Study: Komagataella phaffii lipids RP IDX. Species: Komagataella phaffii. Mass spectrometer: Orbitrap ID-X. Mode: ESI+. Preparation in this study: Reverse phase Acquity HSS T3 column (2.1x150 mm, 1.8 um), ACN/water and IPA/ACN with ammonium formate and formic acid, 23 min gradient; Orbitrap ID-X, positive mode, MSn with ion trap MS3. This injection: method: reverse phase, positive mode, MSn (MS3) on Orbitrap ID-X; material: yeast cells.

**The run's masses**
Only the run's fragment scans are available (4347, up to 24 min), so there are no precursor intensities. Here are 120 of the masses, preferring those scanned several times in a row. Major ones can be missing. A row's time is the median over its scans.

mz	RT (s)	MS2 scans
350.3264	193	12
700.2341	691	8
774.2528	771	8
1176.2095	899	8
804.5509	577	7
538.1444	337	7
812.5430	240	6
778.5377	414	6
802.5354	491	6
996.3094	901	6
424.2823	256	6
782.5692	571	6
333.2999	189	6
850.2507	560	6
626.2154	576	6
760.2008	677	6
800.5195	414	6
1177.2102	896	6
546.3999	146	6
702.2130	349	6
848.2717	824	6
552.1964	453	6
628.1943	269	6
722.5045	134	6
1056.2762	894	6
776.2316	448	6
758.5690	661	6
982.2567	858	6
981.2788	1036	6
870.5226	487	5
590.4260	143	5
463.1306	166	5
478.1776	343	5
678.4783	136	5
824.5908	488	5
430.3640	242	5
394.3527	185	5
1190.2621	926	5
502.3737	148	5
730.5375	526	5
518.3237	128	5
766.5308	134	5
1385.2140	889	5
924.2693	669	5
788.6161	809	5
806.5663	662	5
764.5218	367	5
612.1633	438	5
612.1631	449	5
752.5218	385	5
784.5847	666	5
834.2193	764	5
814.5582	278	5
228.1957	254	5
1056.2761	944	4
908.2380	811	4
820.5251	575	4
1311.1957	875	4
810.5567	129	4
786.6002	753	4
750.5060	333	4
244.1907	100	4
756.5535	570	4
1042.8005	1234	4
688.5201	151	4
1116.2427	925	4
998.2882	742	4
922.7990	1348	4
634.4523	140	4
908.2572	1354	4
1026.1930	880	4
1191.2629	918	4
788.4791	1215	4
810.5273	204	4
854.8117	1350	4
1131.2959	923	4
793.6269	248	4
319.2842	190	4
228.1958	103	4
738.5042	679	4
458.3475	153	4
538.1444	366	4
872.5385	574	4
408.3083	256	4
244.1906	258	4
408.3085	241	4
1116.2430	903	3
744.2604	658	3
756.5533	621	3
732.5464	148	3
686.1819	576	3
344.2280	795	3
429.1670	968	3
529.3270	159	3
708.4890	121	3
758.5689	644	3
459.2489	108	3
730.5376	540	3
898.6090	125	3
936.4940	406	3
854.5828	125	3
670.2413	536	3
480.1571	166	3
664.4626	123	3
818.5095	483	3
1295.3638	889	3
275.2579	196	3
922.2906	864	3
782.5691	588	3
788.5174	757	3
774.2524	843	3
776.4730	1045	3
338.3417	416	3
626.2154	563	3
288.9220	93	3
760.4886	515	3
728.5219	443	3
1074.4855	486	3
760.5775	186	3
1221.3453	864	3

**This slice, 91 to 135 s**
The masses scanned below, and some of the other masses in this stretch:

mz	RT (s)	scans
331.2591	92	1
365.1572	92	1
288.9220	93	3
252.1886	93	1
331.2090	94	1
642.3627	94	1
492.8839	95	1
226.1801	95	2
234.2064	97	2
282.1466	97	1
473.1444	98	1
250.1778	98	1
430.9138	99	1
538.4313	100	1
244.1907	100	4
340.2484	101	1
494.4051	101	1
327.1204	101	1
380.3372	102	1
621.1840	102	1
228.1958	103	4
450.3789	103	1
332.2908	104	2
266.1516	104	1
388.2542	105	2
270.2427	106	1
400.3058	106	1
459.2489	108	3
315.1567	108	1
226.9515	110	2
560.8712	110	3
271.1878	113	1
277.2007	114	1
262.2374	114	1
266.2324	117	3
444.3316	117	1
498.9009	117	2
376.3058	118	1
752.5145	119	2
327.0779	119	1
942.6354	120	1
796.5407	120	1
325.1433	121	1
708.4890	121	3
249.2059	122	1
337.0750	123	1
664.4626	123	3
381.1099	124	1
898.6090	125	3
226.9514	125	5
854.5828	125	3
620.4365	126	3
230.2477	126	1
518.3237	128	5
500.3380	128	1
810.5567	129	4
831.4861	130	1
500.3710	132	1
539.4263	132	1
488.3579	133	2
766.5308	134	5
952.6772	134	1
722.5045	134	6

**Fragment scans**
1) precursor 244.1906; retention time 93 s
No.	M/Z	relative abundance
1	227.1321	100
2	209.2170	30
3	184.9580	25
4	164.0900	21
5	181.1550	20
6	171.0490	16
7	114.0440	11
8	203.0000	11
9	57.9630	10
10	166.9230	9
The ion is C13H26NO3+. A better scan would help confirm this. Much of the strong signal is not assigned to this ion.

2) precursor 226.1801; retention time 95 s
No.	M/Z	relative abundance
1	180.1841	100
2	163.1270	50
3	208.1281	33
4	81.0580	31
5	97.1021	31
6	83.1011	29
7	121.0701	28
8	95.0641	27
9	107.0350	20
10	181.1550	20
Tentative composition C13H24NO2+. Much of the strong signal is not assigned to this ion.

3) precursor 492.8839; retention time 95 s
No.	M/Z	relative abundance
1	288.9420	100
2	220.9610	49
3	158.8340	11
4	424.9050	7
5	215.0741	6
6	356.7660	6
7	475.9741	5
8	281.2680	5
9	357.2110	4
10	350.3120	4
Reads as inorganic or metal-containing ion.

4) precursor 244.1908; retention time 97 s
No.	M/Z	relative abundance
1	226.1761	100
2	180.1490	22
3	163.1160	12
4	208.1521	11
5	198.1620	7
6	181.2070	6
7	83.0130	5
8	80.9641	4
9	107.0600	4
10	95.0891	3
Tentative composition C13H26NO3+. Much of the strong signal is not assigned to this ion.

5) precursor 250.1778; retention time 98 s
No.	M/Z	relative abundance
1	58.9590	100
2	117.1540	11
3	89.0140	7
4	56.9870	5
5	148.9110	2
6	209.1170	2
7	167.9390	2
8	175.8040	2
Tentative composition C13H25NNaO2+. This ion alone may not settle the call. Much of the strong signal is not assigned to this ion.

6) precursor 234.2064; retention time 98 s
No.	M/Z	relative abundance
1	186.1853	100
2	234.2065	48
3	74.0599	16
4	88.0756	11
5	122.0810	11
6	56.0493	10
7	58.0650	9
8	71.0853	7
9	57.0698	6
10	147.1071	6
[M+H]+ of C12H27NO3; best candidate, uncertain: N,N-bis(2-hydroxyethyl)octan-1-amine oxide, CCCCCCCC[N+]([O-])(CCO)CCO. Likely class: Organonitrogen compounds.
Peaks:
  56.0493 C3H6N+
  57.0698 C4H9+
  58.0650 C3H8N+
  71.0853 C5H11+
  74.0599 C3H8NO+
  88.0756 C4H10NO+
  122.0810 C4H12NO3+
  186.1853 C11H24NO+ (loss of CH4O2)
  234.2065 precursor
Candidates for C12H27NO3 [M+H]+, with the chance of each:
  N,N-bis(2-hydroxyethyl)octan-1-amine oxide, CCCCCCCC[N+]([O-])(CCO)CCO, p=0.52
  CCCCC(CC)C[N+]([O-])(CCO)CCO (in silico), p=0.03
  none of these, p=0.45

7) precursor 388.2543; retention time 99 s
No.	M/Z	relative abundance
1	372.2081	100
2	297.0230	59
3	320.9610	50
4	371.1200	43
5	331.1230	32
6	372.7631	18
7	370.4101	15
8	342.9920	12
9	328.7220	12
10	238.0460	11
Tentative composition C16H38NO9+. A better scan would help confirm this. Much of the strong signal is not assigned to this ion.

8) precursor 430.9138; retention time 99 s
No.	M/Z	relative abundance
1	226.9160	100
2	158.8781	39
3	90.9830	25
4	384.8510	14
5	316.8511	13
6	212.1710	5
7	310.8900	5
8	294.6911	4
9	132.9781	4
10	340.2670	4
Reads as salt cluster ion.

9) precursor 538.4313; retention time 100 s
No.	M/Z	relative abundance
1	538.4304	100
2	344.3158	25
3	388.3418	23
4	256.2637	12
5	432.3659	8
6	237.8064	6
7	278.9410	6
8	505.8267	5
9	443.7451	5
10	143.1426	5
Tentatively CCCCCCCCCCCCN(CCOCCOCCOCCO)CCOCCOCCOCCO or a related isomer (C28H59NO8, [M+H]+). A better scan would help confirm this.
Peaks:
  143.1426 C9H19O+
  256.2637 C16H34NO+
  344.3158 C20H42NO3+
  388.3418 C22H46NO4+
  538.4304 precursor

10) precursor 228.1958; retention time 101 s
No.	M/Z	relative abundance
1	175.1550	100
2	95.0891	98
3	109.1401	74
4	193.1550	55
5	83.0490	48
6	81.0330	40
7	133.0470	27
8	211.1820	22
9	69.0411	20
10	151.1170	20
Tentative composition C13H26NO2+. Much of the strong signal is not assigned to this ion.

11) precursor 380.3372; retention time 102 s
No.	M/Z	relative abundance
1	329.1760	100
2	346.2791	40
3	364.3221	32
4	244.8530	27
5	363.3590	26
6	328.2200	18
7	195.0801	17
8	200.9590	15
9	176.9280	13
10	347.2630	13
Tentative composition C20H46NO5+. This ion alone may not settle the call. Much of the strong signal is not assigned to this ion.

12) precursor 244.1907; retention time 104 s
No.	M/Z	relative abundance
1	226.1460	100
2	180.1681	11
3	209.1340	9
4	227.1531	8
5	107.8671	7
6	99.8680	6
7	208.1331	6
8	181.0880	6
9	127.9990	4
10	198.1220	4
The ion is C13H26NO3+. A better scan would help confirm this. Much of the strong signal is not assigned to this ion.

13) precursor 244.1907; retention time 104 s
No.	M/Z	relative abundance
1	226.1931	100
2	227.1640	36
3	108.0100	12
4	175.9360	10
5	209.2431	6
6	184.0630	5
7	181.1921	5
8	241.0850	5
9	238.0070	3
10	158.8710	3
Tentative composition C13H26NO3+. Much of the strong signal is not assigned to this ion.

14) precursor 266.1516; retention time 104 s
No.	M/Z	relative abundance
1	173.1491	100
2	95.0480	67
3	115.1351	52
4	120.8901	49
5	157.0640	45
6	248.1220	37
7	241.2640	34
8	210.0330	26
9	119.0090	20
Tentative composition C13H25KNO2+. This ion alone may not settle the call.

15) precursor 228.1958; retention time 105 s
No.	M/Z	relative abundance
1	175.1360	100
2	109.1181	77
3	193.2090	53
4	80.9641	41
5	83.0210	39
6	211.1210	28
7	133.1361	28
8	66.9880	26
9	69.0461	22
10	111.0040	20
Tentative composition C13H26NO2+. Much of the strong signal is not assigned to this ion.

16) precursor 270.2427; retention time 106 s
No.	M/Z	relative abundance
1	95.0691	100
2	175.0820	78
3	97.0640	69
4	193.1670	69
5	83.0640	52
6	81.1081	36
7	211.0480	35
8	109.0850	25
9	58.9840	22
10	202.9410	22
Tentative composition C16H32NO2+. Much of the strong signal is not assigned to this ion.

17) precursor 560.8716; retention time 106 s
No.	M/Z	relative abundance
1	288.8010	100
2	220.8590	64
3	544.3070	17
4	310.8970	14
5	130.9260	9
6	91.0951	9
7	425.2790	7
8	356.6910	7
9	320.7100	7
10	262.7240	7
Reads as inorganic or metal-containing ion.

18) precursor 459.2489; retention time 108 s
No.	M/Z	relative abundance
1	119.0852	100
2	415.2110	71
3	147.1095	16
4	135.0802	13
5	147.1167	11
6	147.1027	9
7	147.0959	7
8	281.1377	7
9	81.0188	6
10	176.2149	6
Formula candidates: C25H35N2O6+ 0.35. By mass alone: 147.1167 C11H15+, 135.0802 C9H11O+, 119.0852 C9H11+.

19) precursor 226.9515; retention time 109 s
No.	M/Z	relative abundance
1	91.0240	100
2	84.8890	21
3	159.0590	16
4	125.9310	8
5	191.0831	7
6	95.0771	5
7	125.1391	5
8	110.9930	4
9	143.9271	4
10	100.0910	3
Reads as salt cluster ion. A better scan would help confirm this.

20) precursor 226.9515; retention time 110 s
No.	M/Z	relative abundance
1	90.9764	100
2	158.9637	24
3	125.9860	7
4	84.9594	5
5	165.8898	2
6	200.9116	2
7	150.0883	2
Reads as salt cluster ion.

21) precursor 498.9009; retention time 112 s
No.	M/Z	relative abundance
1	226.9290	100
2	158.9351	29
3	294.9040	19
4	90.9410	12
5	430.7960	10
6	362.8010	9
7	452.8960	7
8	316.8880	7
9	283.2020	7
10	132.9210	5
Reads as salt cluster ion.

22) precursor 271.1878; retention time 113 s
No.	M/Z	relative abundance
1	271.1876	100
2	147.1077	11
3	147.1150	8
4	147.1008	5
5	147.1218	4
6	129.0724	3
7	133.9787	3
The ion is C13H28NaO4+. This ion alone may not settle the call.

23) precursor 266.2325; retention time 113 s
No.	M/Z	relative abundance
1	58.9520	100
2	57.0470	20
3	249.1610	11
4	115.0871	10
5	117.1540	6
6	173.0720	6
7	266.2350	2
The ion is C13H32NO4+. A better scan would help confirm this. Much of the strong signal is not assigned to this ion.

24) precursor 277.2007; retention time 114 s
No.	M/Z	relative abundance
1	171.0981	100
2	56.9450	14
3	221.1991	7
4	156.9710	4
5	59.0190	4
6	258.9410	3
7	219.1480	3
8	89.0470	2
The ion is C14H29O5+. A better scan would help confirm this. Much of the strong signal is not assigned to this ion.

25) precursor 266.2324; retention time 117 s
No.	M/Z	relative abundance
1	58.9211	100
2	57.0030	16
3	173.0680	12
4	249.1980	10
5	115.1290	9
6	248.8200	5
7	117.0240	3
The ion is C13H32NO4+. A better scan would help confirm this. Much of the strong signal is not assigned to this ion.

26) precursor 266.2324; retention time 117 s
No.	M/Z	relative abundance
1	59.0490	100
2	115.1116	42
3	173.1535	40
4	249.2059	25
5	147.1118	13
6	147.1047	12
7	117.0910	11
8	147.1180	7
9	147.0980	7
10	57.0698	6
Tentatively Tri(propylene glycol) butyl ether, CCCCOCC(C)OCC(C)OCC(C)O or a related isomer (C13H28O4, [M+NH4]+). Likely class: Organooxygen compounds.
Peaks:
  57.0698 C4H9+
  59.0490 C3H7O+
  115.1116 C7H15O+
  117.0910 C6H13O2+
  173.1535 C10H21O2+
  249.2059 C13H29O4+ (loss of NH3)
Candidates for C13H28O4 [M+NH4]+, with the chance of each:
  Tri(propylene glycol) butyl ether, CCCCOCC(C)OCC(C)OCC(C)O, p=0.37
  3-[3-(3-butoxypropoxy)propoxy]propan-1-ol, CCCCOCCCOCCCOCCCO, p=0.14
  none of these, p=0.49

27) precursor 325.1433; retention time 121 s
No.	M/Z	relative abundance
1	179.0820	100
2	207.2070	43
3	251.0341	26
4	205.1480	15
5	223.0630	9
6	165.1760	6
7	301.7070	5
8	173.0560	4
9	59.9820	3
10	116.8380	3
Tentative composition C20H21O4+. This ion alone may not settle the call. Much of the strong signal is not assigned to this ion.

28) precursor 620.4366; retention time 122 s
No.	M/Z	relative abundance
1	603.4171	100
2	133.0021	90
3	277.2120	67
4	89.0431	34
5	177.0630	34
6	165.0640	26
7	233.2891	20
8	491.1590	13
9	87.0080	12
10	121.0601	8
Tentative composition C32H62NO10+. The call may need more than this one scan.

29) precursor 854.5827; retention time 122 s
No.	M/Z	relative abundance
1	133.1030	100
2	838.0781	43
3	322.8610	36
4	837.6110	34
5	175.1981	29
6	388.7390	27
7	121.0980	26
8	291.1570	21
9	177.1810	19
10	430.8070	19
Tentative composition C43H84NO15+. A better scan would help confirm this.

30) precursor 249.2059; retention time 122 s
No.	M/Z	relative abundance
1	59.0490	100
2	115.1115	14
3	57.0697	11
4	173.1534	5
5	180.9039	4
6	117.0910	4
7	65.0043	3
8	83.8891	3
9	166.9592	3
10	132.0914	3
C13H29O4+; most likely C13H28O4 as [M+H]+. No structure assigned. Likely class: Organooxygen compounds.
Peaks:
  57.0697 C4H9+
  59.0490 C3H7O+
  115.1115 C7H15O+
  173.1534 C10H21O2+ (loss of C3H8O2)
Candidates for C13H28O4 [M+H]+, with the chance of each:
  Tri(propylene glycol) butyl ether, CCCCOCC(C)OCC(C)OCC(C)O, p=0.11
  2-[2-(2-butoxypropoxy)propoxy]propan-1-ol, CCCCOC(C)COC(C)COC(C)CO, p=0.04
  3-[3-(3-butoxypropoxy)propoxy]propan-1-ol, CCCCOCCCOCCCOCCCO, p=0.03
  none of these, p=0.82

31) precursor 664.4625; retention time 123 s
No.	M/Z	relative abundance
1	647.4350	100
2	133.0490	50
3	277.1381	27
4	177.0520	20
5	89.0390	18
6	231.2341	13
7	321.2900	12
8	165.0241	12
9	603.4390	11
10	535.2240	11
Mass differences fit NH3 to 647.4350. By mass alone: 133.0490 C5H9O4+.

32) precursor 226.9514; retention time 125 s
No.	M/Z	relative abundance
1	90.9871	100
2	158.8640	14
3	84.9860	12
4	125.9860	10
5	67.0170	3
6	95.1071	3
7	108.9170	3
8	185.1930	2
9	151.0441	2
Reads as salt cluster ion. A better scan would help confirm this.

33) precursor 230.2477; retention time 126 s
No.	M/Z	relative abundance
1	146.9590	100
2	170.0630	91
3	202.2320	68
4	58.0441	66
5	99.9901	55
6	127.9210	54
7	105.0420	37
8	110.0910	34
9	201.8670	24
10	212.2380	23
Mass differences fit H2O to 212.2380.

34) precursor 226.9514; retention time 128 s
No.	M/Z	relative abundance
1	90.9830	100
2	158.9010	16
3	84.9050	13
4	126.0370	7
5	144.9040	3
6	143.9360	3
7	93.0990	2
Reads as salt cluster ion.

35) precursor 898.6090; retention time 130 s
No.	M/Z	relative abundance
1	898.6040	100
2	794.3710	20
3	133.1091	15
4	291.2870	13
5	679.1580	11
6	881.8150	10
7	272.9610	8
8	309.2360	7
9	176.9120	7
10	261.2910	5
Tentative composition C45H88NO16+. A better scan would help confirm this.

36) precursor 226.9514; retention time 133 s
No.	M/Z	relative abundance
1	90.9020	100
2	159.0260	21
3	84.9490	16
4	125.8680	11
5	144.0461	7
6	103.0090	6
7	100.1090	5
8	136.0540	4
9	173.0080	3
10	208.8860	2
Reads as salt cluster ion. A better scan would help confirm this.

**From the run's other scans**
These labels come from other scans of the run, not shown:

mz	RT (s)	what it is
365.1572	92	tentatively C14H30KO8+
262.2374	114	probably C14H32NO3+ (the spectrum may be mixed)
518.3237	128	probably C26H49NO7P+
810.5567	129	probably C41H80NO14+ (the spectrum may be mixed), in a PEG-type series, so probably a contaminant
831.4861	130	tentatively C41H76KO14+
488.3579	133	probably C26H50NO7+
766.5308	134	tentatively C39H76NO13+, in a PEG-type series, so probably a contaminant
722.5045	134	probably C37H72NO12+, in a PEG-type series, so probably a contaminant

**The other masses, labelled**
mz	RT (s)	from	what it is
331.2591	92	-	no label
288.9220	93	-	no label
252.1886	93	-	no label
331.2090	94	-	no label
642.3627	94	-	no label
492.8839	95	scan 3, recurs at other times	probably an inorganic or metal-containing ion (perhaps background, or a peak's tail)
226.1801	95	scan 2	tentatively C13H24NO2+ (the spectrum may be mixed)
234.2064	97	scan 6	tentatively N,N-bis(2-hydroxyethyl)octan-1-amine oxide, C12H27NO3 [M+H]+, usually a lab contaminant
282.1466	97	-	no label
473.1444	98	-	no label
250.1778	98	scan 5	tentatively C13H25NNaO2+ (the spectrum may be mixed)
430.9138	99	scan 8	probably a salt cluster ion
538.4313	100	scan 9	tentatively CCCCCCCCCCCCN(CCOCCOCCOCCO)CCOCCOCCOCCO or an isomer, C28H59NO8 [M+H]+, usually a lab contaminant
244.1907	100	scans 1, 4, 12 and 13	probably C13H26NO3+ (the spectrum may be mixed)
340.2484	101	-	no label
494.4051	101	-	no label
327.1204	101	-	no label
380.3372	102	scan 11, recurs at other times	tentatively C20H46NO5+ (the spectrum may be mixed) (perhaps background, or a peak's tail)
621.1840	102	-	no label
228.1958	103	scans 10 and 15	tentatively C13H26NO2+ (the spectrum may be mixed)
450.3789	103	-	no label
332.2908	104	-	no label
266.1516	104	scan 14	tentatively C13H25KNO2+
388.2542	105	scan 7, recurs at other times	tentatively C16H38NO9+ (the spectrum may be mixed) (perhaps background, or a peak's tail)
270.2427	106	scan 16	tentatively C16H32NO2+ (the spectrum may be mixed)
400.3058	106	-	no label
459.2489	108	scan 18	no label
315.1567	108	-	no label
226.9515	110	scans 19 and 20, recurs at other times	probably a salt cluster ion (perhaps background, or a peak's tail)
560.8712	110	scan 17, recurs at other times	probably an inorganic or metal-containing ion (perhaps background, or a peak's tail)
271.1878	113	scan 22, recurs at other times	probably C13H28NaO4+ (perhaps background, or a peak's tail)
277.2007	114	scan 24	probably C14H29O5+ (the spectrum may be mixed)
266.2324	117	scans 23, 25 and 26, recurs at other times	tentatively Tri(propylene glycol) butyl ether or an isomer, C13H28O4 [M+NH4]+, usually a lab contaminant (perhaps background, or a peak's tail)
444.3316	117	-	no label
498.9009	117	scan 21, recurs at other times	probably a salt cluster ion (perhaps background, or a peak's tail)
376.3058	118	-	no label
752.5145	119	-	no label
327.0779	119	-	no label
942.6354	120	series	probably an ethoxylated polymer, in a series with steps of C2H4O
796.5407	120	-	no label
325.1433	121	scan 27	tentatively C20H21O4+ (the spectrum may be mixed)
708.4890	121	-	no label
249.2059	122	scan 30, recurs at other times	probably C13H28O4 [M+H]+ (perhaps background, or a peak's tail)
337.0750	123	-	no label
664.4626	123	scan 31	no label
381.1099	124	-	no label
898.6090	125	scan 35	tentatively C45H88NO16+, in a PEG-type series, so probably a contaminant
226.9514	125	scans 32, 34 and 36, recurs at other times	probably a salt cluster ion (perhaps background, or a peak's tail)
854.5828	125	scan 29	tentatively C43H84NO15+, in a PEG-type series, so probably a contaminant
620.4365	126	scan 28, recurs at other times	tentatively C32H62NO10+ (perhaps background, or a peak's tail)
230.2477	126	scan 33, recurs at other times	no label (perhaps background, or a peak's tail)
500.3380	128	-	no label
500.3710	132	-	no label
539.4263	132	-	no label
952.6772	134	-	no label